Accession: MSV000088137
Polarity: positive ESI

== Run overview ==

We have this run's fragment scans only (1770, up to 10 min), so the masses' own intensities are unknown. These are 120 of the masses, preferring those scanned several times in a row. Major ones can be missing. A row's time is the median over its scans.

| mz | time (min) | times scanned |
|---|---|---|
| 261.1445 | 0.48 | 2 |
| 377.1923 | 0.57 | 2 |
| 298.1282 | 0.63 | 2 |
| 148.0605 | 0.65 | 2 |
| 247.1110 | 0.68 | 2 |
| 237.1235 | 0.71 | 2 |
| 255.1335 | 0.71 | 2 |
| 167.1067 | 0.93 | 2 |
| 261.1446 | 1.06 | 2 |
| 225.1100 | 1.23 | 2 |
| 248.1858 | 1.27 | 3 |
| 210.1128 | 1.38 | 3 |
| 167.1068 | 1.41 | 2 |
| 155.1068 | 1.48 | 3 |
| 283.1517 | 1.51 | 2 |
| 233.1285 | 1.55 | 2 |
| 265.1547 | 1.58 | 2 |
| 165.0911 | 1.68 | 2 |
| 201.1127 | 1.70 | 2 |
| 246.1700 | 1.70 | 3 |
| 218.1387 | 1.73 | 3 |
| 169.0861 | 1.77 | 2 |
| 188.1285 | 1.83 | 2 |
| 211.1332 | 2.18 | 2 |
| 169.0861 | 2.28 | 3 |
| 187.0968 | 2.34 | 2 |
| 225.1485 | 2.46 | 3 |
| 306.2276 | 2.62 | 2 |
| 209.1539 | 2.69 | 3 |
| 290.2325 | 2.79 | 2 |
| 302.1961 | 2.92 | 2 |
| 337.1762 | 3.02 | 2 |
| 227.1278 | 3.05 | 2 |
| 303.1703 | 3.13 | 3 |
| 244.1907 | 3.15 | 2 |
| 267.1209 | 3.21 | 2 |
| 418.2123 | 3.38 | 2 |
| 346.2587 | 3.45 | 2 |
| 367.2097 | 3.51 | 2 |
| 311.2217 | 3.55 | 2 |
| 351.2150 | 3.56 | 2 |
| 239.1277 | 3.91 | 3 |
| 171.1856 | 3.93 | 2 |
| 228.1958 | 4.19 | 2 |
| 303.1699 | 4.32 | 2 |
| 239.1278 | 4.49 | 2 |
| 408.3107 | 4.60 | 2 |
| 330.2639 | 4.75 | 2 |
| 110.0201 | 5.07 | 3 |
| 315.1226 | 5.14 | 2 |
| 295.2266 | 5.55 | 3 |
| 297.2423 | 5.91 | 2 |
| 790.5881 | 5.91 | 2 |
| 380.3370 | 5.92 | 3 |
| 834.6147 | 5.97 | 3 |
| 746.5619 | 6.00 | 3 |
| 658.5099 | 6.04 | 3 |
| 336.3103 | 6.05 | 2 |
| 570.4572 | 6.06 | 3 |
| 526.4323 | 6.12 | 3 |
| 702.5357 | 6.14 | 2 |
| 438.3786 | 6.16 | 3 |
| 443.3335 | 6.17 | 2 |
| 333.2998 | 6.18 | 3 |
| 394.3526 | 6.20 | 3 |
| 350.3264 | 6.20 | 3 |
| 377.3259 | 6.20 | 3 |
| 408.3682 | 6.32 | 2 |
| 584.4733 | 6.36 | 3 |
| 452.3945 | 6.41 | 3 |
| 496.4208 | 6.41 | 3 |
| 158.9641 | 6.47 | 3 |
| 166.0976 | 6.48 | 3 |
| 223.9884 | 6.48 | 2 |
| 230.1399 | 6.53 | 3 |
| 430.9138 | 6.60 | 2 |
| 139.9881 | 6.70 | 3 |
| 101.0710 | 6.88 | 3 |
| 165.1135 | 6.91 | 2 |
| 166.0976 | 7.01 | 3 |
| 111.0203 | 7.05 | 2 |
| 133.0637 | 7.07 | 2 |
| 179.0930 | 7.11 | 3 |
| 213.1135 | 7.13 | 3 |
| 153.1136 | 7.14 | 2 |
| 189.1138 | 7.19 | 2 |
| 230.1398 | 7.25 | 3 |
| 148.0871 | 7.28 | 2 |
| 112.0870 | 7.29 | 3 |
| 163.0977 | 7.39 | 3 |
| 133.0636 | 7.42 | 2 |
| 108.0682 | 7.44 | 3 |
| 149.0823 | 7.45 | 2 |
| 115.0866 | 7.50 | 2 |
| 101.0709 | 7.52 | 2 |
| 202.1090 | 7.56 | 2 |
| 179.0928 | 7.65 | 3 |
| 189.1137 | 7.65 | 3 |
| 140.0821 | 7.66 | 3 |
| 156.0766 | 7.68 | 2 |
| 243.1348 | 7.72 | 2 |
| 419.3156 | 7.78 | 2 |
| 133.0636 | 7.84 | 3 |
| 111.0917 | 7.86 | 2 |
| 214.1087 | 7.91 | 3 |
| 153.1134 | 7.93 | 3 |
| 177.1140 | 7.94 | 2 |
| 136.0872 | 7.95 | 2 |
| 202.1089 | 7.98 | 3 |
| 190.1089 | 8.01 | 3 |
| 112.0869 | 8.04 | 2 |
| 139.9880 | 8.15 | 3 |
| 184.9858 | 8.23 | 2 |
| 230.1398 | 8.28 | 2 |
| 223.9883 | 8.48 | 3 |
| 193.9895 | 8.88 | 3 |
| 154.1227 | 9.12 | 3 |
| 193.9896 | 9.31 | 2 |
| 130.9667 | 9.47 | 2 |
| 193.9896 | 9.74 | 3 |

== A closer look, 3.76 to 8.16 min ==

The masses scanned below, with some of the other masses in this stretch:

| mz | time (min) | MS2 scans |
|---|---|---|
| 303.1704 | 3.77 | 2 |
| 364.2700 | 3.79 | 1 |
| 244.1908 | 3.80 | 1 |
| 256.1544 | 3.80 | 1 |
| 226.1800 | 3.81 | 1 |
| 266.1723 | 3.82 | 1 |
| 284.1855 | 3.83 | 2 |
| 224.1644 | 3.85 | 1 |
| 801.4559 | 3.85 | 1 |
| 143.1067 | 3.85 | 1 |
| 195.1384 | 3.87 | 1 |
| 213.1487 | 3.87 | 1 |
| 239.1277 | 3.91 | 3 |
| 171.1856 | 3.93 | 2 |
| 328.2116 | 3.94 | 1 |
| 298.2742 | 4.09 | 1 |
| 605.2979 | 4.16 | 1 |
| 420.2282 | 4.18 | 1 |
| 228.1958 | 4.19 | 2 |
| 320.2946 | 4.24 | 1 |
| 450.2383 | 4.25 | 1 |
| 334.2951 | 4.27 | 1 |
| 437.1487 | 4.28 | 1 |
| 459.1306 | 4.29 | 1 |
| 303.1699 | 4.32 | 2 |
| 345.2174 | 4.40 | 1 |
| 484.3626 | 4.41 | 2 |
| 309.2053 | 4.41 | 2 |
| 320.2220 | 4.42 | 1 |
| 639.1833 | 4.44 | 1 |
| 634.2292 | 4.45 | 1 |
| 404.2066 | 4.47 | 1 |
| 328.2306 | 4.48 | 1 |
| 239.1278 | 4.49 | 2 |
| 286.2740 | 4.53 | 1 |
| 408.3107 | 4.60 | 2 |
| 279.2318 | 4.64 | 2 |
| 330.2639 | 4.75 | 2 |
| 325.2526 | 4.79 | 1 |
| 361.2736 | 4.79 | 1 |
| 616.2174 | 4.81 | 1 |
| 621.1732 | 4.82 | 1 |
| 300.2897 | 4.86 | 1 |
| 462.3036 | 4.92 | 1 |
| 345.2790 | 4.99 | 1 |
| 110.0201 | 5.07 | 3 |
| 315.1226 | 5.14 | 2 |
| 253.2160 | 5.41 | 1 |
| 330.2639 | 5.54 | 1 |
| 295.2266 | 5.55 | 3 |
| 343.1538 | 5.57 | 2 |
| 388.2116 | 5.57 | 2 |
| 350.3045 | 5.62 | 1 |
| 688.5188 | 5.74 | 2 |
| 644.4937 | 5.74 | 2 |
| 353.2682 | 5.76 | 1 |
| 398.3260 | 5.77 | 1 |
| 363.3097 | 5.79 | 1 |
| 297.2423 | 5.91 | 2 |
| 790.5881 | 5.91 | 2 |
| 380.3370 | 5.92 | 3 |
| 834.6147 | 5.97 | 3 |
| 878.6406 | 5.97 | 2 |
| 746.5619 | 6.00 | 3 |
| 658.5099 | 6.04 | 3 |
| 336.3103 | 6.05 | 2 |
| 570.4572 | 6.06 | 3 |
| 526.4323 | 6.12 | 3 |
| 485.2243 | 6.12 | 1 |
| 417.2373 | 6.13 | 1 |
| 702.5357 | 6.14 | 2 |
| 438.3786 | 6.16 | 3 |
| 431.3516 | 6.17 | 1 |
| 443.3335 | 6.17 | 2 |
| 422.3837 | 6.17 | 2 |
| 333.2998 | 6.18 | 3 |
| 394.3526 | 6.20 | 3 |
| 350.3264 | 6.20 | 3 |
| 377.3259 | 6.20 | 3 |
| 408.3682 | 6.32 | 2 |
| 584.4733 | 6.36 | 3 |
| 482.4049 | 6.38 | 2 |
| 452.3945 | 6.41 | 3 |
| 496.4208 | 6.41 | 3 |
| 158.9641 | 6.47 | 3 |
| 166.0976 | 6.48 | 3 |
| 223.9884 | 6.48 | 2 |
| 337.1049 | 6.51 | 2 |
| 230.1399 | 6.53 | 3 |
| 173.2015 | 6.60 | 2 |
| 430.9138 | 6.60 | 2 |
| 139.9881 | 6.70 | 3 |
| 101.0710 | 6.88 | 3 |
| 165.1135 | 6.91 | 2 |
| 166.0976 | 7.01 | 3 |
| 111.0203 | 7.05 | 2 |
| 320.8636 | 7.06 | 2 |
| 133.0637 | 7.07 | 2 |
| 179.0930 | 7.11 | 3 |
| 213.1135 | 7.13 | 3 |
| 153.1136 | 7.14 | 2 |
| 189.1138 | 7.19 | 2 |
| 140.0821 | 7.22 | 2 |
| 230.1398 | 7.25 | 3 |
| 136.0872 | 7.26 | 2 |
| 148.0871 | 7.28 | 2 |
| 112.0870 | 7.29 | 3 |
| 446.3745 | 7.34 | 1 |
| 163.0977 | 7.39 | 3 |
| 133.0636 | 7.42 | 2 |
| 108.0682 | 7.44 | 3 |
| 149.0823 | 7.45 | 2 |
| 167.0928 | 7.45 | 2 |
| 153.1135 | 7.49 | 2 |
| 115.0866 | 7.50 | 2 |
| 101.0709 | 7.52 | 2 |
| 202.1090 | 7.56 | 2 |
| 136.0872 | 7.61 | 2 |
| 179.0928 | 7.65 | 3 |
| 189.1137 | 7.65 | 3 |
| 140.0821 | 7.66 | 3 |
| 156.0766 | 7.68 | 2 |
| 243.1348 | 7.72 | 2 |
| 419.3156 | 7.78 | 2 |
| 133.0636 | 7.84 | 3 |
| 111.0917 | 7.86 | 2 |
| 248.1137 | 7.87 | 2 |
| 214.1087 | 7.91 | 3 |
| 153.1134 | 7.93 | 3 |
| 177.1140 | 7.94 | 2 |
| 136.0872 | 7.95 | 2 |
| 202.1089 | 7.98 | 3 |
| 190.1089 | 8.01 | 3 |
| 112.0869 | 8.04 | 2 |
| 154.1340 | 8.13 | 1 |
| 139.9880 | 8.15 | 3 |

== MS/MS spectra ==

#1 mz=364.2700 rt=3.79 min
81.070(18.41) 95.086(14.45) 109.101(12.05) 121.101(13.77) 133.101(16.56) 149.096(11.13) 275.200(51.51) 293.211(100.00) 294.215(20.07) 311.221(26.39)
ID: C18H38NO6+; most likely C18H34O6 as [M+NH4]+. No structure assigned. (p = 0.97).
Peak formulas, by exact mass:
m/z 81.070 C6H9+
m/z 95.086 C7H11+
m/z 109.101 C8H13+
m/z 121.101 C9H13+
m/z 133.101 C10H13+
m/z 149.096 C10H13O+
m/z 275.200 C18H27O2+
m/z 293.211 C18H29O3+
m/z 311.221 C18H31O4+ loss of 2 H2O + NH3

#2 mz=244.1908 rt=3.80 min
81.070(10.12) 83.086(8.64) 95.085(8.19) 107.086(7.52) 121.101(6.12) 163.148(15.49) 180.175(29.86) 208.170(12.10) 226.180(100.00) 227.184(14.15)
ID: C13H26NO3+; most likely C13H25NO3 as [M+H]+. No structure assigned. (p = 0.98). Likely class: Fatty Acyls.
Candidates for C13H25NO3 [M+H]+, with the chance of each:
13-amino-13-oxotridecanoic acid, NC(=O)CCCCCCCCCCCC(=O)O (in silico) 0.21
none of these 0.79
Peak formulas, by exact mass:
m/z 81.070 C6H9+ loss of C7H17NO3
m/z 83.086 C6H11+ loss of C7H15NO3
m/z 95.085 C7H11+ loss of C6H15NO3
m/z 107.086 C8H11+
m/z 121.101 C9H13+
m/z 163.148 C12H19+
m/z 180.175 C12H22N+ loss of CH2O2 + H2O
m/z 208.170 C13H22NO+ loss of 2 H2O
m/z 226.180 C13H24NO2+ loss of H2O

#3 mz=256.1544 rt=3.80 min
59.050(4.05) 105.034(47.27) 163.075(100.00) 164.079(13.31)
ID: The ion is C13H22NO4+. (p = 1.00). Likely class: Benzene and substituted derivatives.
Peak formulas, by exact mass:
m/z 59.050 C3H7O+ loss of C10H15NO3
m/z 105.034 C7H5O+
m/z 163.075 C10H11O2+

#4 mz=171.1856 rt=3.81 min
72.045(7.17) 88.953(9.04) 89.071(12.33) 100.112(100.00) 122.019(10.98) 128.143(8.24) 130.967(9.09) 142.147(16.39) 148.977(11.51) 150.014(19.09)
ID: C10H23N2+; most likely C10H22N2 as [M+H]+. No structure assigned. (p = 0.84).
Peak formulas, by exact mass:
m/z 100.112 C6H14N+ loss of C4H9N
m/z 128.143 C8H18N+ loss of C2H5N

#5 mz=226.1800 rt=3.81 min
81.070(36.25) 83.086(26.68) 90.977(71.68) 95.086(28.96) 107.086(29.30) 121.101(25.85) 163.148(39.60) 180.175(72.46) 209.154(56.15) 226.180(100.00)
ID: Elutes with scan 2, and the two masses fit one molecule, C13H25NO3, as [M+H]+ there and [M+H-H2O]+ here. That would make the ion C13H24NO2+.
Peak formulas, by exact mass:
m/z 81.070 C6H9+ loss of C7H15NO2
m/z 83.086 C6H11+ loss of C7H13NO2
m/z 95.086 C7H11+ loss of C6H13NO2
m/z 107.086 C8H11+ loss of C5H13NO2
m/z 121.101 C9H13+ loss of C4H11NO2
m/z 163.148 C12H19+ loss of CH5NO2
m/z 180.175 C12H22N+ loss of CH2O2
m/z 209.154 C13H21O2+ loss of NH3
m/z 226.180 C13H24NO2+ (precursor)

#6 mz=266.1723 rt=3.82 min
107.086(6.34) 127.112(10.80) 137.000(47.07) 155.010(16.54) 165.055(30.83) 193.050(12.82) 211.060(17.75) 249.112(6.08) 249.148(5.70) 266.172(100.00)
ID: Elutes with scan 2, and the two masses fit one molecule, C13H25NO3, as [M+H]+ there and [M+Na]+ here. From this scan alone: Small ions: 127.112 C8H15O+.

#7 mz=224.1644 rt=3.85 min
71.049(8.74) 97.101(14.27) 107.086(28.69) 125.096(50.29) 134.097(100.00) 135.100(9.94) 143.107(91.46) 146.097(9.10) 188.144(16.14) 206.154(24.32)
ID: The ion is C13H22NO2+. (p = 1.00).
Peak formulas, by exact mass:
m/z 71.049 C4H7O+ loss of C9H15NO
m/z 97.101 C7H13+ loss of C6H9NO2
m/z 107.086 C8H11+ loss of C5H11NO2
m/z 125.096 C8H13O+ loss of C5H9NO
m/z 134.097 C9H12N+ loss of C4H10O2
m/z 143.107 C8H15O2+ loss of C5H7N
m/z 146.097 C10H12N+
m/z 188.144 C13H18N+ loss of 2 H2O
m/z 206.154 C13H20NO+ loss of H2O

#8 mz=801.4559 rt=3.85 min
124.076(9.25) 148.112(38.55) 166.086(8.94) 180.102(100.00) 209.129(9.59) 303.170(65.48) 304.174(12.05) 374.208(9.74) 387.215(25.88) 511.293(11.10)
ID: Small ions: 148.112 C10H14N+, 124.076 C7H10NO+.

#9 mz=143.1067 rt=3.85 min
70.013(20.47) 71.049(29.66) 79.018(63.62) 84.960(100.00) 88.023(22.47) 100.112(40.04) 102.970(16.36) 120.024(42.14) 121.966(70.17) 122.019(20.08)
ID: Tentative composition C8H15O2+. Some main peaks are unassigned, so the spectrum may be mixed.

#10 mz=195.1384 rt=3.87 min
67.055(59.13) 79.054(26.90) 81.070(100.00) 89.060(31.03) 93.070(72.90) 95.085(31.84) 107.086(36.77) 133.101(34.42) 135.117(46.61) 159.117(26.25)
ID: The ion is C12H19O2+. (p = 1.00).
Peak formulas, by exact mass:
m/z 67.055 C5H7+ loss of C7H12O2
m/z 79.054 C6H7+ loss of C6H12O2
m/z 81.070 C6H9+ loss of C6H10O2
m/z 93.070 C7H9+ loss of C5H10O2
m/z 95.085 C7H11+ loss of C5H8O2
m/z 107.086 C8H11+ loss of C4H8O2
m/z 133.101 C10H13+ loss of C2H6O2
m/z 135.117 C10H15+ loss of C2H4O2
m/z 159.117 C12H15+ loss of 2 H2O

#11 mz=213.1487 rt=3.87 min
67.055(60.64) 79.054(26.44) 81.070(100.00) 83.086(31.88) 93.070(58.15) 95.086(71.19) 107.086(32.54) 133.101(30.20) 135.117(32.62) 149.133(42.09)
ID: The ion is C12H21O3+. (p = 1.00).
Peak formulas, by exact mass:
m/z 67.055 C5H7+ loss of C7H14O3
m/z 79.054 C6H7+ loss of C6H14O3
m/z 81.070 C6H9+ loss of C6H12O3
m/z 83.086 C6H11+ loss of C6H10O3
m/z 93.070 C7H9+ loss of C5H12O3
m/z 95.086 C7H11+ loss of C5H10O3
m/z 107.086 C8H11+ loss of C4H10O3
m/z 133.101 C10H13+
m/z 135.117 C10H15+ loss of C2H6O3
m/z 149.133 C11H17+ loss of CH2O2 + H2O

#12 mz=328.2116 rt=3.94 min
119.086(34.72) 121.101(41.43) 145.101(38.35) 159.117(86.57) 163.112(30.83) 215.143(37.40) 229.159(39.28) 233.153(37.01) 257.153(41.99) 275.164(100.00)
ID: Tentative composition C17H30NO5+. (p = 0.83).
Peak formulas, by exact mass:
m/z 119.086 C9H11+
m/z 121.101 C9H13+
m/z 145.101 C11H13+
m/z 159.117 C12H15+
m/z 163.112 C11H15O+ loss of C6H15NO4
m/z 215.143 C15H19O+
m/z 229.159 C16H21O+
m/z 233.153 C15H21O2+
m/z 257.153 C17H21O2+
m/z 275.164 C17H23O3+ loss of 2 H2O + NH3

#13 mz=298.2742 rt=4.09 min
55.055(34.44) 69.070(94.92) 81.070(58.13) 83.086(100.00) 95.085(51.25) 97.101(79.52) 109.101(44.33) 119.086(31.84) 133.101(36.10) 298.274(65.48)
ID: The ion is C18H36NO2+. (p = 1.00).
Peak formulas, by exact mass:
m/z 55.055 C4H7+
m/z 69.070 C5H9+
m/z 81.070 C6H9+
m/z 83.086 C6H11+
m/z 95.085 C7H11+
m/z 97.101 C7H13+
m/z 109.101 C8H13+ loss of C10H23NO2
m/z 119.086 C9H11+
m/z 133.101 C10H13+
m/z 298.274 C18H36NO2+ (precursor)

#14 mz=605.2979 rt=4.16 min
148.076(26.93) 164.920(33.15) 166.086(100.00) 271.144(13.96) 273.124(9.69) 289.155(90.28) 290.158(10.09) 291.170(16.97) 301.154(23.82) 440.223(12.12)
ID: The ion is C33H41N4O7+. (p = 0.92). Likely class: Tetrapyrroles and derivatives.
Peak formulas, by exact mass:
m/z 148.076 C9H10NO+
m/z 166.086 C9H12NO2+
m/z 271.144 C16H19N2O2+
m/z 273.124 C15H17N2O3+
m/z 289.155 C16H21N2O3+
m/z 291.170 C16H23N2O3+
m/z 301.154 C17H21N2O3+
m/z 440.223 C29H30NO3+ loss of C4H11N3O4

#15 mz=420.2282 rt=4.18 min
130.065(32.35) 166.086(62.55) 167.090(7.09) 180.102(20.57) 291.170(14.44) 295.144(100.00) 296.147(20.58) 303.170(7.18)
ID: Tentative composition C25H30N3O3+. (p = 0.61).
Peak formulas, by exact mass:
m/z 130.065 C9H8N+
m/z 166.086 C9H12NO2+
m/z 180.102 C10H14NO2+
m/z 291.170 C16H23N2O3+ loss of C9H7N
m/z 295.144 C18H19N2O2+ loss of C7H11NO
m/z 303.170 C17H23N2O3+ loss of C8H7N

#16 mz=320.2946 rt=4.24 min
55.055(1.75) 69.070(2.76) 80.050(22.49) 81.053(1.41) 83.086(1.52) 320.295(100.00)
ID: C21H38NO+; most likely C21H38NO as [M]+. No structure assigned. (p = 0.85). Likely class: Pyridines and derivatives.
Candidates for C21H38NO [M]+, with the chance of each:
16-pyridin-1-ium-1-ylhexadecan-1-ol, OCCCCCCCCCCCCCCCC[n+]1ccccc1 0.16
none of these 0.84
Peak formulas, by exact mass:
m/z 55.055 C4H7+
m/z 69.070 C5H9+
m/z 80.050 C5H6N+
m/z 83.086 C6H11+
m/z 320.295 C21H38NO+ (precursor)

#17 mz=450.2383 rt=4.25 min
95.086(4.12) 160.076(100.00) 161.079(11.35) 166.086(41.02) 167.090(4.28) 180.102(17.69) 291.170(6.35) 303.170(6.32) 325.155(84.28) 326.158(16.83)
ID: Ranked ion formulas (unconfirmed): C26H32N3O4+ 0.54. Top candidate: [M+H]+ of C26H31N3O4. If C26H32N3O4+: fragment formulas: 325.155 C19H21N2O3+, 303.170 C17H23N2O3+, 291.170 C16H23N2O3+, 180.102 C10H14NO2+, 166.086 C9H12NO2+, 160.076 C10H10NO+, 95.086 C7H11+.

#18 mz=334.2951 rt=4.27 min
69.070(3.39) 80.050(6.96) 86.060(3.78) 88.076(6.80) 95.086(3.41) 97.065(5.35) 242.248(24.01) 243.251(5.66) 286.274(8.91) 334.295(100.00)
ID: The ion is C18H40NO4+. (p = 0.96).
Peak formulas, by exact mass:
m/z 69.070 C5H9+
m/z 80.050 C5H6N+
m/z 86.060 C4H8NO+
m/z 88.076 C4H10NO+
m/z 95.086 C7H11+
m/z 97.065 C6H9O+
m/z 242.248 C15H32NO+ loss of C3H8O3
m/z 286.274 C17H36NO2+ loss of CH4O2
m/z 334.295 C18H40NO4+ (precursor)

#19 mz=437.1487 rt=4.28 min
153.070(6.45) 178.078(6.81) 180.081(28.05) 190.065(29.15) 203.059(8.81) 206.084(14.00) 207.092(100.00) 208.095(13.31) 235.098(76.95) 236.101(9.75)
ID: C22H21ClN6O2, seen as [M+H]+. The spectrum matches Losartan carboxylic acid, CCCCc1nc(Cl)c(C(=O)O)n1Cc1ccc(-c2ccccc2-c2nn[nH]n2)cc1 (MSI level 2). No standard was run, so an isomer is possible. (Benzene and substituted derivatives).
Peak formulas, by exact mass:
m/z 153.070 C12H9+
m/z 180.081 C13H10N+
m/z 190.065 C14H8N+
m/z 203.059 C8H12ClN2O2+ from *n1c(CCCC)nc(Cl)c1C(=O)O
m/z 206.084 C14H10N2+•
m/z 207.092 C14H11N2+
m/z 235.098 C14H11N4+ from *Cc1ccc(-c2ccccc2-c2nn[nH]n2)cc1

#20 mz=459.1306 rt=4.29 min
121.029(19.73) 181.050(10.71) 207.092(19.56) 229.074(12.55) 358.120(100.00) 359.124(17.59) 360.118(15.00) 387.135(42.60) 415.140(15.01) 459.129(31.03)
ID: Appears at about the same time as scan 19, and the two masses fit one molecule, C22H21ClN6O2, as [M+H]+ there and [M+Na]+ here. Best structure, with high confidence: Losartan carboxylic acid, CCCCc1nc(Cl)c(C(=O)O)n1Cc1ccc(-c2ccccc2-c2nn[nH]n2)cc1 (C22H21ClN6O2, [M+Na]+). (p = 0.95).
Candidates for C22H21ClN6O2 [M+Na]+, with the chance of each:
Losartan carboxylic acid, CCCCc1nc(Cl)c(C(=O)O)n1Cc1ccc(-c2ccccc2-c2nn[nH]n2)cc1 0.95
none of these 0.05
Peak formulas, by exact mass:
m/z 121.029 C7H5O2+
m/z 415.140 C21H21ClN6Na+ loss of CO2
m/z 459.129 C22H21ClN6NaO2+ (precursor)

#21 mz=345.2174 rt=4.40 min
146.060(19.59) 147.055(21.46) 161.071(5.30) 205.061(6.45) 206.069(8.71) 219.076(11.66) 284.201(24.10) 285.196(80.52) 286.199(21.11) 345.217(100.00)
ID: C20H29N2O3+; most likely C20H28N2O3 as [M+H]+. No structure assigned. (p = 0.84).
Peak formulas, by exact mass:
m/z 146.060 C9H8NO+ loss of C11H21NO2
m/z 147.055 C8H7N2O+ loss of C12H22O2
m/z 161.071 C9H9N2O+ loss of C11H20O2
m/z 205.061 C10H9N2O3+ loss of C10H20
m/z 206.069 C10H10N2O3+•
m/z 219.076 C11H11N2O3+ loss of C9H18
m/z 284.201 C19H26NO+ loss of CH3NO2
m/z 285.196 C18H25N2O+ loss of C2H4O2
m/z 345.217 C20H29N2O3+ (precursor)

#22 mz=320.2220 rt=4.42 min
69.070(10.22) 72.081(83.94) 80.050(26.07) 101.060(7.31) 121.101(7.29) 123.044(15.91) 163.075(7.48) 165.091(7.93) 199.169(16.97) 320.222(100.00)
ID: The ion is C19H30NO3+. (p = 0.98).
Candidates for C19H29NO3 [M+H]+, with the chance of each:
N-(1,3-benzodioxol-5-yl)dodecanamide, CCCCCCCCCCCC(=O)Nc1ccc2c(c1)OCO2 0.08
9-(3,4-dihydroxyphenyl)-1-pyrrolidin-1-ylnonan-1-one, O=C(CCCCCCCCc1ccc(O)c(O)c1)N1CCCC1 0.06
none of these 0.86
Peak formulas, by exact mass:
m/z 69.070 C5H9+
m/z 72.081 C4H10N+
m/z 80.050 C5H6N+
m/z 101.060 C5H9O2+
m/z 121.101 C9H13+ loss of C10H17NO3
m/z 123.044 C7H7O2+ loss of C12H23NO
m/z 163.075 C10H11O2+ loss of C9H19NO
m/z 165.091 C10H13O2+ loss of C9H17NO
m/z 199.169 C12H23O2+ loss of C7H7NO
m/z 320.222 C19H30NO3+ (precursor)

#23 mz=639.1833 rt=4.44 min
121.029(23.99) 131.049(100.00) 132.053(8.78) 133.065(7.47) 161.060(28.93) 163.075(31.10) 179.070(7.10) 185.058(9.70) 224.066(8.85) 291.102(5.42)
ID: C34H32NaO11+; most likely C34H32O11 as [M+Na]+. No structure assigned. (p = 0.96). Likely class: Furanoid lignans.
Candidates for C34H32O11 [M+Na]+, with the chance of each:
COc1cc(C(O)C(COC(=O)c2ccc(O)cc2)Oc2ccc(C=CCOC(=O)c3ccc(O)cc3)cc2OC)ccc1O (in silico) 0.16
COc1ccc(C(O)C(COC(=O)c2ccc(O)cc2)Oc2ccc(C=CCOC(=O)c3ccc(O)cc3)cc2OC)cc1O (in silico) 0.08
none of these 0.76
Peak formulas, by exact mass:
m/z 121.029 C7H5O2+
m/z 131.049 C9H7O+
m/z 133.065 C9H9O+
m/z 161.060 C10H9O2+
m/z 163.075 C10H11O2+
m/z 179.070 C10H11O3+
m/z 185.058 C10H10NaO2+
m/z 291.102 C19H15O3+

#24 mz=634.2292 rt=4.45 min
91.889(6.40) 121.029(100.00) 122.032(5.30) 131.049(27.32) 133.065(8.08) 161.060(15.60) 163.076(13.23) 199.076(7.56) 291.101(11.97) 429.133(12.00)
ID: Appears at about the same time as scan 23, and the two masses fit one molecule, C34H32O11, as [M+Na]+ there and [M+NH4]+ here. The ion is then C34H36NO11+.
Candidates for C34H32O11 [M+NH4]+, with the chance of each:
COc1cc(C(O)C(COC(=O)c2ccc(O)cc2)Oc2ccc(C=CCOC(=O)c3ccc(O)cc3)cc2OC)ccc1O (in silico) 0.12
COc1ccc(C(O)C(COC(=O)c2ccc(O)cc2)Oc2ccc(C=CCOC(=O)c3ccc(O)cc3)cc2OC)cc1O (in silico) 0.09
none of these 0.79
Peak formulas, by exact mass:
m/z 121.029 C7H5O2+
m/z 131.049 C9H7O+
m/z 133.065 C9H9O+
m/z 161.060 C10H9O2+
m/z 163.076 C10H11O2+
m/z 199.076 C13H11O2+
m/z 291.101 C19H15O3+
m/z 429.133 C26H21O6+

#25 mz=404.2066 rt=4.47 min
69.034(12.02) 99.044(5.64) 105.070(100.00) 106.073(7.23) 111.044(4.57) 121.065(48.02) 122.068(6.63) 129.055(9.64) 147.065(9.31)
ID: The ion is C22H30NO6+. (p = 1.00).
Peak formulas, by exact mass:
m/z 69.034 C4H5O+
m/z 99.044 C5H7O2+
m/z 105.070 C8H9+
m/z 111.044 C6H7O2+
m/z 121.065 C8H9O+
m/z 129.055 C6H9O3+
m/z 147.065 C6H11O4+

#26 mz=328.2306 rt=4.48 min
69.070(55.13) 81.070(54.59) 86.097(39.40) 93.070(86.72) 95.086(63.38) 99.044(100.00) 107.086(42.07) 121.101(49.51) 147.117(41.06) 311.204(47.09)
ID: Tentative composition C18H34NO2S+. (p = 0.57).
Peak formulas, by exact mass:
m/z 69.070 C5H9+
m/z 81.070 C6H9+
m/z 86.097 C5H12N+
m/z 93.070 C7H9+
m/z 95.086 C7H11+
m/z 99.044 C5H7O2+
m/z 107.086 C8H11+
m/z 121.101 C9H13+
m/z 147.117 C11H15+
m/z 311.204 C18H31O2S+ loss of NH3

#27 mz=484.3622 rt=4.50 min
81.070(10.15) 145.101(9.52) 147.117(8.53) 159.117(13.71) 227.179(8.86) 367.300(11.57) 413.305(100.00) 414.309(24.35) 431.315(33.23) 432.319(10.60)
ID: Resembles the [M+NH4]+ spectrum of trihydroxycholestanoic acid (CC(CCCC(C)C1CCC2C3C(O)CC4CC(O)CCC4(C)C3CC(O)C12C)C(=O)O, m/z 468.3684); the precursor differs by +O. Formula C27H46O6, [M+NH4]+. Treat the relationship as a lead only.
Peak formulas, by exact mass:
m/z 81.070 C6H9+
m/z 145.101 C11H13+
m/z 147.117 C11H15+
m/z 159.117 C12H15+
m/z 227.179 C17H23+
m/z 413.305 C27H41O3+
m/z 431.315 C27H43O4+ loss of 2 H2O + NH3

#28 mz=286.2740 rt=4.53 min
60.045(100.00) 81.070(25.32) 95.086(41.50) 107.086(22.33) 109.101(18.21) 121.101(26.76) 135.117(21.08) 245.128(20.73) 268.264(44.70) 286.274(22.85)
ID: C17H36NO2+; most likely C17H35NO2 as [M+H]+. No structure assigned. (p = 0.78).
Peak formulas, by exact mass:
m/z 60.045 C2H6NO+
m/z 81.070 C6H9+
m/z 95.086 C7H11+
m/z 107.086 C8H11+
m/z 109.101 C8H13+
m/z 121.101 C9H13+
m/z 135.117 C10H15+
m/z 268.264 C17H34NO+ loss of H2O
m/z 286.274 C17H36NO2+ (precursor)

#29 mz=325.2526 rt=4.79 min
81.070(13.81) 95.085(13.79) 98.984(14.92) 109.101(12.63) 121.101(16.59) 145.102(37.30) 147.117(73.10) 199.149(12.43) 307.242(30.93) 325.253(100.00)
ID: The ion is C23H33O+. (p = 0.99).
Peak formulas, by exact mass:
m/z 81.070 C6H9+
m/z 95.085 C7H11+
m/z 109.101 C8H13+
m/z 121.101 C9H13+
m/z 145.102 C11H13+ loss of C12H20O
m/z 147.117 C11H15+ loss of C12H18O
m/z 199.149 C15H19+ loss of C8H14O
m/z 307.242 C23H31+ loss of H2O
m/z 325.253 C23H33O+ (precursor)

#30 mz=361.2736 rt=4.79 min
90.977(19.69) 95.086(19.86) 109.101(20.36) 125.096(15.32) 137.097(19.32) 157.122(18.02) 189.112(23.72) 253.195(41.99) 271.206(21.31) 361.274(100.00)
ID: Small ions: 157.122 C9H17O2+, 137.097 C9H13O+, 125.096 C8H13O+, 109.101 C8H13+, 95.086 C7H11+.

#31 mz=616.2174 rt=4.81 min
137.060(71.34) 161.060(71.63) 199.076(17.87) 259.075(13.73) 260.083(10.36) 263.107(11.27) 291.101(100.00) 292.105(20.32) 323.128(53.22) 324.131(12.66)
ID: Likely Quiquesetinerviusin a, COc1cc(C2Oc3c(OC)cc(C=CCOC(=O)c4ccc(O)cc4)cc3C2COC(=O)c2ccc(O)cc2)ccc1O (C34H30O10, [M+NH4]+). (p = 0.75).
Candidates for C34H30O10 [M+NH4]+, with the chance of each:
Quiquesetinerviusin a, COc1cc(C2Oc3c(OC)cc(C=CCOC(=O)c4ccc(O)cc4)cc3C2COC(=O)c2ccc(O)cc2)ccc1O 0.75
none of these 0.25
Peak formulas, by exact mass:
m/z 137.060 C8H9O2+
m/z 161.060 C10H9O2+
m/z 199.076 C13H11O2+
m/z 259.075 C18H11O2+
m/z 260.083 C18H12O2+•
m/z 263.107 C18H15O2+
m/z 291.101 C19H15O3+
m/z 323.128 C20H19O4+

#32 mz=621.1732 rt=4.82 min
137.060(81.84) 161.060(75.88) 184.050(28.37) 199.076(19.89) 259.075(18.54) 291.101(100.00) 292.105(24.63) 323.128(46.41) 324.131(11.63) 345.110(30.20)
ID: Elutes with scan 31, and together they fit one molecule, C34H30O10, as [M+NH4]+ there and [M+Na]+ here. Likely Quiquesetinerviusin a, COc1cc(C2Oc3c(OC)cc(C=CCOC(=O)c4ccc(O)cc4)cc3C2COC(=O)c2ccc(O)cc2)ccc1O (C34H30O10, [M+Na]+). Another ion of the same compound would help confirm this. (p = 0.70).
Peak formulas, by exact mass:
m/z 137.060 C8H9O2+
m/z 161.060 C10H9O2+
m/z 184.050 C10H9NaO2+•
m/z 199.076 C13H11O2+
m/z 259.075 C18H11O2+
m/z 291.101 C19H15O3+
m/z 323.128 C20H19O4+
m/z 345.110 C20H18NaO4+

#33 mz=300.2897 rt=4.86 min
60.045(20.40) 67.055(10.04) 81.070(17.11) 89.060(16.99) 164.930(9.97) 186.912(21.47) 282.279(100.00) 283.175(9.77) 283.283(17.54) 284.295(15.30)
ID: C18H38NO2+; most likely C18H37NO2 as [M+H]+. No structure assigned. (p = 1.00).
Peak formulas, by exact mass:
m/z 60.045 C2H6NO+
m/z 67.055 C5H7+
m/z 81.070 C6H9+
m/z 282.279 C18H36NO+ loss of H2O

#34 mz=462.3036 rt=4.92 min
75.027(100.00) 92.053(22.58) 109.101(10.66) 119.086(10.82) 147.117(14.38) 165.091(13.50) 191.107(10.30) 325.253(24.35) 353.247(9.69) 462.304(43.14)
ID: C27H44NO3S+; most likely C27H43NO3S as [M+H]+. No structure assigned. (p = 0.79).
Peak formulas, by exact mass:
m/z 75.027 C3H7S+
m/z 92.053 C3H10NS+
m/z 109.101 C8H13+
m/z 119.086 C9H11+
m/z 147.117 C11H15+
m/z 165.091 C10H13O2+
m/z 191.107 C12H15O2+
m/z 325.253 C23H33O+ loss of C4H11NO2S
m/z 353.247 C24H33O2+
m/z 462.304 C27H44NO3S+ (precursor)

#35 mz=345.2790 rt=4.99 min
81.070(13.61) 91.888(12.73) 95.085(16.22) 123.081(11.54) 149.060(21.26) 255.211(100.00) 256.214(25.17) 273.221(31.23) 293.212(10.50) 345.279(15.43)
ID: Tentative composition C23H37O2+. (p = 0.83).
Candidates for C23H36O2 [M+H]+, with the chance of each:
CCC1=CCC2(C)C(CCC3C2CCC2(C)C(OC(C)=O)CCC32)C1 0.05
CC1(OC2CCC3C4CC=C5CC(O)CCC5(C)C4CCC23C)CC1 0.03
CC(=O)C(C)C1CCC2C3CC=C4CC(O)CCC4(C)C3CCC12C 0.03
none of these 0.89
Peak formulas, by exact mass:
m/z 81.070 C6H9+
m/z 95.085 C7H11+
m/z 123.081 C8H11O+
m/z 149.060 C9H9O2+ loss of C14H28
m/z 255.211 C19H27+ loss of C4H10O2
m/z 273.221 C19H29O+ loss of C4H8O
m/z 345.279 C23H37O2+ (precursor)

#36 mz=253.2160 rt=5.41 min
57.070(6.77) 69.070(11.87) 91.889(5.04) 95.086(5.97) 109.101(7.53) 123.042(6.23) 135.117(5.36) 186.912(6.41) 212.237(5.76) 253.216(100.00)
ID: The ion is C16H29O2+. (p = 0.98).
Peak formulas, by exact mass:
m/z 57.070 C4H9+ loss of C12H20O2
m/z 69.070 C5H9+ loss of C11H20O2
m/z 95.086 C7H11+ loss of C9H18O2
m/z 109.101 C8H13+ loss of C8H16O2
m/z 135.117 C10H15+ loss of C6H14O2
m/z 253.216 C16H29O2+ (precursor)

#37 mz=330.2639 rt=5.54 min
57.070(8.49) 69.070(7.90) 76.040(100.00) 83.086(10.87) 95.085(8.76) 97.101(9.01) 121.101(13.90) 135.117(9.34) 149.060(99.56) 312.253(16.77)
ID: Tentative: 3-hydroxyhexadecanoyl glycine (C18H35NO4, [M+H]+), CCCCCCCCCCCCCC(O)CC(=O)NCC(=O)O, or a close isomer. Branching and double-bond position are not determined by this spectrum. Belongs to Organic acids and derivatives > Carboxylic acids and derivatives.
Peak formulas, by exact mass:
m/z 57.070 C4H9+
m/z 69.070 C5H9+
m/z 76.040 C2H6NO2+
m/z 83.086 C6H11+
m/z 95.085 C7H11+
m/z 97.101 C7H13+
m/z 121.101 C9H13+
m/z 135.117 C10H15+
m/z 312.253 C18H34NO3+ loss of H2O

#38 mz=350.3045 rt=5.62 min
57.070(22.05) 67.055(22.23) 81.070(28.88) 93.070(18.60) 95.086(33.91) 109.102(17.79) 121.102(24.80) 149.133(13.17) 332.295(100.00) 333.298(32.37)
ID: The ion is C22H40NO2+. (p = 1.00).
Peak formulas, by exact mass:
m/z 57.070 C4H9+
m/z 67.055 C5H7+
m/z 81.070 C6H9+
m/z 93.070 C7H9+
m/z 95.086 C7H11+
m/z 109.102 C8H13+
m/z 121.102 C9H13+
m/z 149.133 C11H17+
m/z 332.295 C22H38NO+ loss of H2O

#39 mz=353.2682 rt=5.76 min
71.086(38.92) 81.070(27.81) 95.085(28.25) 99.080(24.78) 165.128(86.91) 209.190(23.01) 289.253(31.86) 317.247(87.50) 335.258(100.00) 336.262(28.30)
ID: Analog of FA 18:2;O; mass difference +56.0262, +C3H4O. Likely C21H36O4, observed as [M+H]+. Treat the relationship as a lead only.
Peak formulas, by exact mass:
m/z 71.086 C5H11+
m/z 81.070 C6H9+
m/z 95.085 C7H11+
m/z 99.080 C6H11O+
m/z 165.128 C11H17O+ loss of C10H20O3
m/z 289.253 C20H33O+ loss of CH2O2 + H2O
m/z 317.247 C21H33O2+ loss of 2 H2O
m/z 335.258 C21H35O3+ loss of H2O

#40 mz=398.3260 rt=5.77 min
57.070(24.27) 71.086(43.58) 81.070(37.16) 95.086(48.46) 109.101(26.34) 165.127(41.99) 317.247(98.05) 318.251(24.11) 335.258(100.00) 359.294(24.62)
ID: C23H44NO4+; most likely C23H40O4 as [M+NH4]+. No structure assigned. (p = 0.96).
Peak formulas, by exact mass:
m/z 57.070 C4H9+
m/z 71.086 C5H11+
m/z 81.070 C6H9+
m/z 95.086 C7H11+
m/z 109.101 C8H13+
m/z 165.127 C11H17O+
m/z 317.247 C21H33O2+
m/z 335.258 C21H35O3+

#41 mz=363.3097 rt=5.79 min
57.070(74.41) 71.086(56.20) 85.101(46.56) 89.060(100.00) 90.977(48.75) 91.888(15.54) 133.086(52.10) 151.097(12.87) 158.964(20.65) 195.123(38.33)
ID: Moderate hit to 3,6,9,12-Tetraoxatetracosan-1-ol, CCCCCCCCCCCCOCCOCCOCCOCCO; C20H42O5 as [M+H]+. The formula is firmer than the structure. Chain, branch and double-bond positions are not determined.
Peak formulas, by exact mass:
m/z 57.070 C4H9+
m/z 71.086 C5H11+
m/z 85.101 C6H13+
m/z 151.097 C6H15O4+
m/z 195.123 C8H19O5+ loss of C12H24

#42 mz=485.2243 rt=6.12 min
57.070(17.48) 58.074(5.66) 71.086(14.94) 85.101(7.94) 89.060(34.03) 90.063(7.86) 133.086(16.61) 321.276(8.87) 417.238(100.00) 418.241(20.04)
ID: Small ions: 133.086 C6H13O3+, 89.060 C4H9O2+, 85.101 C6H13+, 71.086 C5H11+, 57.070 C4H9+. Possible markers: 133.086 (polyethylene glycol unit), 89.060 (polyethylene glycol unit).

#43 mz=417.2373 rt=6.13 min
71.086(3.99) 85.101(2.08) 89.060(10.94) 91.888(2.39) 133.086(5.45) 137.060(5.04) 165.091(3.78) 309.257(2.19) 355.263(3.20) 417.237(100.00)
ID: Small ions: 137.060 C8H9O2+, 133.086 C6H13O3+, 89.060 C4H9O2+, 85.101 C6H13+, 71.086 C5H11+. Possible markers: 133.086 (polyethylene glycol unit), 89.060 (polyethylene glycol unit). Ranked ion formulas (unconfirmed): C19H39NaO6P+ 0.27.

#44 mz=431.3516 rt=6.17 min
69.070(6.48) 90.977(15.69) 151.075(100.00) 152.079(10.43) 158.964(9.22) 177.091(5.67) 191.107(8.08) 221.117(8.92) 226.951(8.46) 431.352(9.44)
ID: The ion is C28H47O3+. (p = 1.00). Likely class: Prenol lipids.
Peak formulas, by exact mass:
m/z 69.070 C5H9+
m/z 151.075 C9H11O2+
m/z 177.091 C11H13O2+
m/z 191.107 C12H15O2+
m/z 221.117 C13H17O3+
m/z 431.352 C28H47O3+ (precursor)

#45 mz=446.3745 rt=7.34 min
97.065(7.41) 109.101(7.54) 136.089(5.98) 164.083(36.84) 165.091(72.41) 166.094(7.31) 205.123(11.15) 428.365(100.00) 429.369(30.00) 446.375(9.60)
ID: Formula only (level 4): C27H47N3O2, [M+H]+.
Peak formulas, by exact mass:
m/z 97.065 C6H9O+
m/z 109.101 C8H13+
m/z 164.083 C10H12O2+•
m/z 165.091 C10H13O2+
m/z 205.123 C13H17O2+
m/z 428.365 C27H46N3O+ loss of H2O
m/z 446.375 C27H48N3O2+ (precursor)

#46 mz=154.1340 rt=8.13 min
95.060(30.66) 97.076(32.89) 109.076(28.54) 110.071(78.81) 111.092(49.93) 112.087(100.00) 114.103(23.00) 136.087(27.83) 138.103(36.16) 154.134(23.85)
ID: C8H16N3+; most likely C8H15N3 as [M+H]+. No structure assigned. (p = 0.84).
Peak formulas, by exact mass:
m/z 95.060 C5H7N2+ loss of C3H9N
m/z 97.076 C5H9N2+ loss of C3H7N
m/z 109.076 C6H9N2+ loss of C2H7N
m/z 110.071 C5H8N3+ loss of C3H8
m/z 111.092 C6H11N2+ loss of C2H5N
m/z 112.087 C5H10N3+ loss of C3H6
m/z 114.103 C5H12N3+ loss of C3H4
m/z 138.103 C7H12N3+ loss of CH4
m/z 154.134 C8H16N3+ (precursor)

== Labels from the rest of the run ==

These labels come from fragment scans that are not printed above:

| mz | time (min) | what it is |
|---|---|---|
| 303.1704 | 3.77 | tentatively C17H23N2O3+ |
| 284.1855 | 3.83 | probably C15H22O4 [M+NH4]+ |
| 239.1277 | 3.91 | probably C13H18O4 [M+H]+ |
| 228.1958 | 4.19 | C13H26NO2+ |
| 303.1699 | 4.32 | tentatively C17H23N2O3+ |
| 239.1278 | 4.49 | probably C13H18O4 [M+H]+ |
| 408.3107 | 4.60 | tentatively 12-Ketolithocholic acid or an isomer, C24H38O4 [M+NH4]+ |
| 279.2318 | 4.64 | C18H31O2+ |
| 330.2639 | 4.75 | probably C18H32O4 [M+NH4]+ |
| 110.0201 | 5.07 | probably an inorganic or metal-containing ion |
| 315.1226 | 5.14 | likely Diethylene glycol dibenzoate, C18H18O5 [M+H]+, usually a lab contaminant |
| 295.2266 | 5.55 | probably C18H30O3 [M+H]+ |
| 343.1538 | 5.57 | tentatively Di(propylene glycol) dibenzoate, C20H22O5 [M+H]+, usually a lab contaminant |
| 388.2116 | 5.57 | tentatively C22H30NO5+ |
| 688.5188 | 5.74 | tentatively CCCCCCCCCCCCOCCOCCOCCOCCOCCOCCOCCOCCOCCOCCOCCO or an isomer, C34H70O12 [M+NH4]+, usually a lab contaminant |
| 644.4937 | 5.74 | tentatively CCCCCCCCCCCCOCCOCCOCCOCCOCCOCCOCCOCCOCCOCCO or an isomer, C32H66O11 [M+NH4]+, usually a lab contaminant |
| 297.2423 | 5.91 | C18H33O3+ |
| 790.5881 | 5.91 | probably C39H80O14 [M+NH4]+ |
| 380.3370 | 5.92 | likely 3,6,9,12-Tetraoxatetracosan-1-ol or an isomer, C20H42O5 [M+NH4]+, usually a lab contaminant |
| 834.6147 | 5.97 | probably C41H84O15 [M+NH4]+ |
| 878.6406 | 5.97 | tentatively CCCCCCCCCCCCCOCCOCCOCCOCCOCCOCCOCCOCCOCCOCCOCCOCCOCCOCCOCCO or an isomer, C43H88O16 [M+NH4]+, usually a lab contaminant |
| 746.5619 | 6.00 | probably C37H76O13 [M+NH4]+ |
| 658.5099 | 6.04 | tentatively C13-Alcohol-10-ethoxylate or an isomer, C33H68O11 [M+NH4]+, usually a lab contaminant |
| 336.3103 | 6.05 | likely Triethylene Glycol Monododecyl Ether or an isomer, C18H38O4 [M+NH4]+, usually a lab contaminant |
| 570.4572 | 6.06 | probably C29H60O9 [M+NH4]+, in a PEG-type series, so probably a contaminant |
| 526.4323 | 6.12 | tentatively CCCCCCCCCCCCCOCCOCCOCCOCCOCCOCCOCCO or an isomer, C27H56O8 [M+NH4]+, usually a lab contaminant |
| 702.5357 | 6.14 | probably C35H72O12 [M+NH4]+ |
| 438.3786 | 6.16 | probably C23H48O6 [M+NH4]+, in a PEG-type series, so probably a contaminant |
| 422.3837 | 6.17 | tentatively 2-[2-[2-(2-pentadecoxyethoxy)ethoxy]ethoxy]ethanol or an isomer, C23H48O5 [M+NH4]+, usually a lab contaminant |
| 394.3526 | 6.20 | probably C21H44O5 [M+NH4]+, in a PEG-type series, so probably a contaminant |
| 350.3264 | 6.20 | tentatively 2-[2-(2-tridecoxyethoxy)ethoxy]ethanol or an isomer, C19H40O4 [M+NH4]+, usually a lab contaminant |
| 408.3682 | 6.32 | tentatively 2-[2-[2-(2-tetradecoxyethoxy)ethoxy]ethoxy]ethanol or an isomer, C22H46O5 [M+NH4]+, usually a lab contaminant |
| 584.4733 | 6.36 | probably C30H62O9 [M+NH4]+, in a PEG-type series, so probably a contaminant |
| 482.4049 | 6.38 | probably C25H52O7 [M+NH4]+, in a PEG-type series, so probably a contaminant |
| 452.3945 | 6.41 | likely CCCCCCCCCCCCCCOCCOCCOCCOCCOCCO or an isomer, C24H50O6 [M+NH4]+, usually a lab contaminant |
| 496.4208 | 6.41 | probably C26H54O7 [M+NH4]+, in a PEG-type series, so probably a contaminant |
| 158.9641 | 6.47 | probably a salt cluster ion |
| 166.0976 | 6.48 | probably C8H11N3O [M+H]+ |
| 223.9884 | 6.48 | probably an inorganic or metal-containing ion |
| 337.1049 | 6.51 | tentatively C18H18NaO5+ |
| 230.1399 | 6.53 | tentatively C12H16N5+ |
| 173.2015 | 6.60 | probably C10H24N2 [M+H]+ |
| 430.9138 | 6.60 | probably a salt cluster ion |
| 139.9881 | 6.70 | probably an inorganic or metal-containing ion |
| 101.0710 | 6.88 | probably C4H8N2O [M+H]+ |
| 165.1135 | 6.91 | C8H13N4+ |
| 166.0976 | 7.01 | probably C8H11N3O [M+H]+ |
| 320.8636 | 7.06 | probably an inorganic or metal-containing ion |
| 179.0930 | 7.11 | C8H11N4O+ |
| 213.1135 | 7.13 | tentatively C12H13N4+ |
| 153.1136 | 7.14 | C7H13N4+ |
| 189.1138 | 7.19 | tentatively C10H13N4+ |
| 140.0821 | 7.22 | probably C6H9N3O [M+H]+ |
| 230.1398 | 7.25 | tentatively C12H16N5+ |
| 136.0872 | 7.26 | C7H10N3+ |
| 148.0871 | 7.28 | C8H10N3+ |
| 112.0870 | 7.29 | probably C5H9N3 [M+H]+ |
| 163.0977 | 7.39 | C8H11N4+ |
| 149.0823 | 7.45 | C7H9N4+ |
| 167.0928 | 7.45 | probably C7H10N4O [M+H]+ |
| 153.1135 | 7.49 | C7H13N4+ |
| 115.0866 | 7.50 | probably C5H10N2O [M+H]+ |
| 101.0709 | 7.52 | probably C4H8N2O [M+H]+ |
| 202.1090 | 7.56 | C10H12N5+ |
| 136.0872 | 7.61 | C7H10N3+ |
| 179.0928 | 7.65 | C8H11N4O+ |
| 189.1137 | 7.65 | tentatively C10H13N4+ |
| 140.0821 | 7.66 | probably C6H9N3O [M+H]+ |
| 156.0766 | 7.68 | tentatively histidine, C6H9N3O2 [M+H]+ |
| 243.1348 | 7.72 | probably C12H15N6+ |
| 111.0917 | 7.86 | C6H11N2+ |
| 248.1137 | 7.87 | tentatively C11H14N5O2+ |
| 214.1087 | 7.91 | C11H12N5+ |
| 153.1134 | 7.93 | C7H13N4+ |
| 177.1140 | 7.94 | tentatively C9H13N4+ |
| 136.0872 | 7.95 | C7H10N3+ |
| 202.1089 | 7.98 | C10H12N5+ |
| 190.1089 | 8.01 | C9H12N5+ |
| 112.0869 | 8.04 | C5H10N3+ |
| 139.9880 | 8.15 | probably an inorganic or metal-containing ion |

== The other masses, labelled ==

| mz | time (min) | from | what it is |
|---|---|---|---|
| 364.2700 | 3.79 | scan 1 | probably C18H34O6 [M+NH4]+ |
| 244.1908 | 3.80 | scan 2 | probably C13H25NO3 [M+H]+ |
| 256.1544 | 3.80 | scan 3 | C13H22NO4+ |
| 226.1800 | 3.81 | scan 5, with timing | probably [M+H-H2O]+ of the molecule that gives 244.1908 (C13H25NO3) |
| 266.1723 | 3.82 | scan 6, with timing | probably [M+Na]+ of the molecule that gives 244.1908 (C13H25NO3) |
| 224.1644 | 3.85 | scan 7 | C13H22NO2+ |
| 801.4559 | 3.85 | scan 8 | unlabelled |
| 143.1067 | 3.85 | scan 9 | tentatively C8H15O2+ (the spectrum may be mixed) |
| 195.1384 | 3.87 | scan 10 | C12H19O2+ |
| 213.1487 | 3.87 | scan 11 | C12H21O3+ |
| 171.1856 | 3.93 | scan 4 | probably C10H22N2 [M+H]+ |
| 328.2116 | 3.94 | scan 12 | tentatively C17H30NO5+ |
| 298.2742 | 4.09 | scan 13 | C18H36NO2+ |
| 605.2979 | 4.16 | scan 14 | C33H41N4O7+ |
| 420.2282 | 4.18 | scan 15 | tentatively C25H30N3O3+ |
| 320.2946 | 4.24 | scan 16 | probably C21H38NO [M]+ |
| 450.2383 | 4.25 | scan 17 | unlabelled |
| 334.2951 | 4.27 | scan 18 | C18H40NO4+ |
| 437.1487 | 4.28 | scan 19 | putatively Losartan carboxylic acid, C22H21ClN6O2 [M+H]+ |
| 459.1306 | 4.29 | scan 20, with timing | probably [M+Na]+ of the molecule that gives 437.1487 (putatively Losartan carboxylic acid) |
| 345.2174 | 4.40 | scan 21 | probably C20H28N2O3 [M+H]+ |
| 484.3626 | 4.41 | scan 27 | probably C27H46O6 [M+NH4]+ |
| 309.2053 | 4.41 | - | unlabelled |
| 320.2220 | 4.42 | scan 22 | C19H30NO3+ |
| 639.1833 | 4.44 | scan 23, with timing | probably [M+Na]+ of the molecule that gives 634.2292 (C34H32O11) |
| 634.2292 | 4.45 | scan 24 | probably C34H32O11 [M+NH4]+ |
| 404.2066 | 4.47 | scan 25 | C22H30NO6+ |
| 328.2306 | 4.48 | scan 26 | tentatively C18H34NO2S+ |
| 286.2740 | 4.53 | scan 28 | probably C17H35NO2 [M+H]+ |
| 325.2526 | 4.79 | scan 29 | C23H33O+ |
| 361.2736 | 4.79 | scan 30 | unlabelled |
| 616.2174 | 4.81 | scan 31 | likely Quiquesetinerviusin a, C34H30O10 [M+NH4]+ |
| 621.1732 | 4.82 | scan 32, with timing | probably [M+Na]+ of the molecule that gives 616.2174 (likely Quiquesetinerviusin a) |
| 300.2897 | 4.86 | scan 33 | probably C18H37NO2 [M+H]+ |
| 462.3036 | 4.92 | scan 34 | probably C27H43NO3S [M+H]+ |
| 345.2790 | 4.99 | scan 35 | tentatively C23H37O2+ |
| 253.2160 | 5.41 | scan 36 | C16H29O2+ |
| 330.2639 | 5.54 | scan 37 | tentatively 3-hydroxyhexadecanoyl glycine or an isomer, C18H35NO4 [M+H]+ |
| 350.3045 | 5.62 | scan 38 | C22H40NO2+ |
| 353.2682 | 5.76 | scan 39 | probably C21H36O4 [M+H]+ |
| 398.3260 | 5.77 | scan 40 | probably C23H40O4 [M+NH4]+ |
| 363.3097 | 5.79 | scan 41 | tentatively 3,6,9,12-Tetraoxatetracosan-1-ol or an isomer, C20H42O5 [M+H]+, usually a lab contaminant |
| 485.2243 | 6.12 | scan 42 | unlabelled |
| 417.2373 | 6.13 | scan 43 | unlabelled |
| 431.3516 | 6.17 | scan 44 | C28H47O3+ |
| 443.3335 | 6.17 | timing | probably [M+Na]+ of the molecule that gives 438.3786 (C23H48O6), in a PEG-type series, so probably a contaminant |
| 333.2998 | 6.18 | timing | probably [M+H]+ of the molecule that gives 350.3264 (tentatively 2-[2-(2-tridecoxyethoxy)ethoxy]ethanol or an isomer), usually a lab contaminant |
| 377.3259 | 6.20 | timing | probably [M+H]+ of the molecule that gives 394.3526 (C21H44O5), in a PEG-type series, so probably a contaminant |
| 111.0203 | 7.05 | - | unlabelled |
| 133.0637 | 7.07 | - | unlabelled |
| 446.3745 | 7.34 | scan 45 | probably C27H47N3O2 [M+H]+ |
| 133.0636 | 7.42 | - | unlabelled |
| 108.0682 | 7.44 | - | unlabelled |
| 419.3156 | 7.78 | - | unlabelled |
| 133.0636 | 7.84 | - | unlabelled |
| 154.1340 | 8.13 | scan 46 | probably C8H15N3 [M+H]+ |

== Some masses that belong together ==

- At 3.80 min, 3 masses probably come from one molecule, C13H25NO3: 244.1908 [M+H]+, 266.1723 [M+Na]+ and 226.1800 [M+H-H2O]+.
- At 4.28 min, 2 masses probably come from one molecule, putatively Losartan carboxylic acid (C22H21ClN6O2): 437.1487 [M+H]+ and 459.1306 [M+Na]+.
- At 4.45 min, 2 masses probably come from one molecule, C34H32O11: 634.2292 [M+NH4]+ and 639.1833 [M+Na]+.
- At 4.81 min, 2 masses probably come from one molecule, likely Quiquesetinerviusin a (C34H30O10): 616.2174 [M+NH4]+ and 621.1732 [M+Na]+.
- At 6.16 min, 2 masses probably come from one molecule, C23H48O6, in a PEG-type series, so probably a contaminant: 438.3786 [M+NH4]+ and 443.3335 [M+Na]+.
- At 6.20 min, 2 masses probably come from one molecule, C21H44O5, in a PEG-type series, so probably a contaminant: 394.3526 [M+NH4]+ and 377.3259 [M+H]+.
- At 6.20 min, 2 masses probably come from one molecule, tentatively 2-[2-(2-tridecoxyethoxy)ethoxy]ethanol or an isomer (C19H40O4), usually a lab contaminant: 350.3264 [M+NH4]+ and 333.2998 [M+H]+.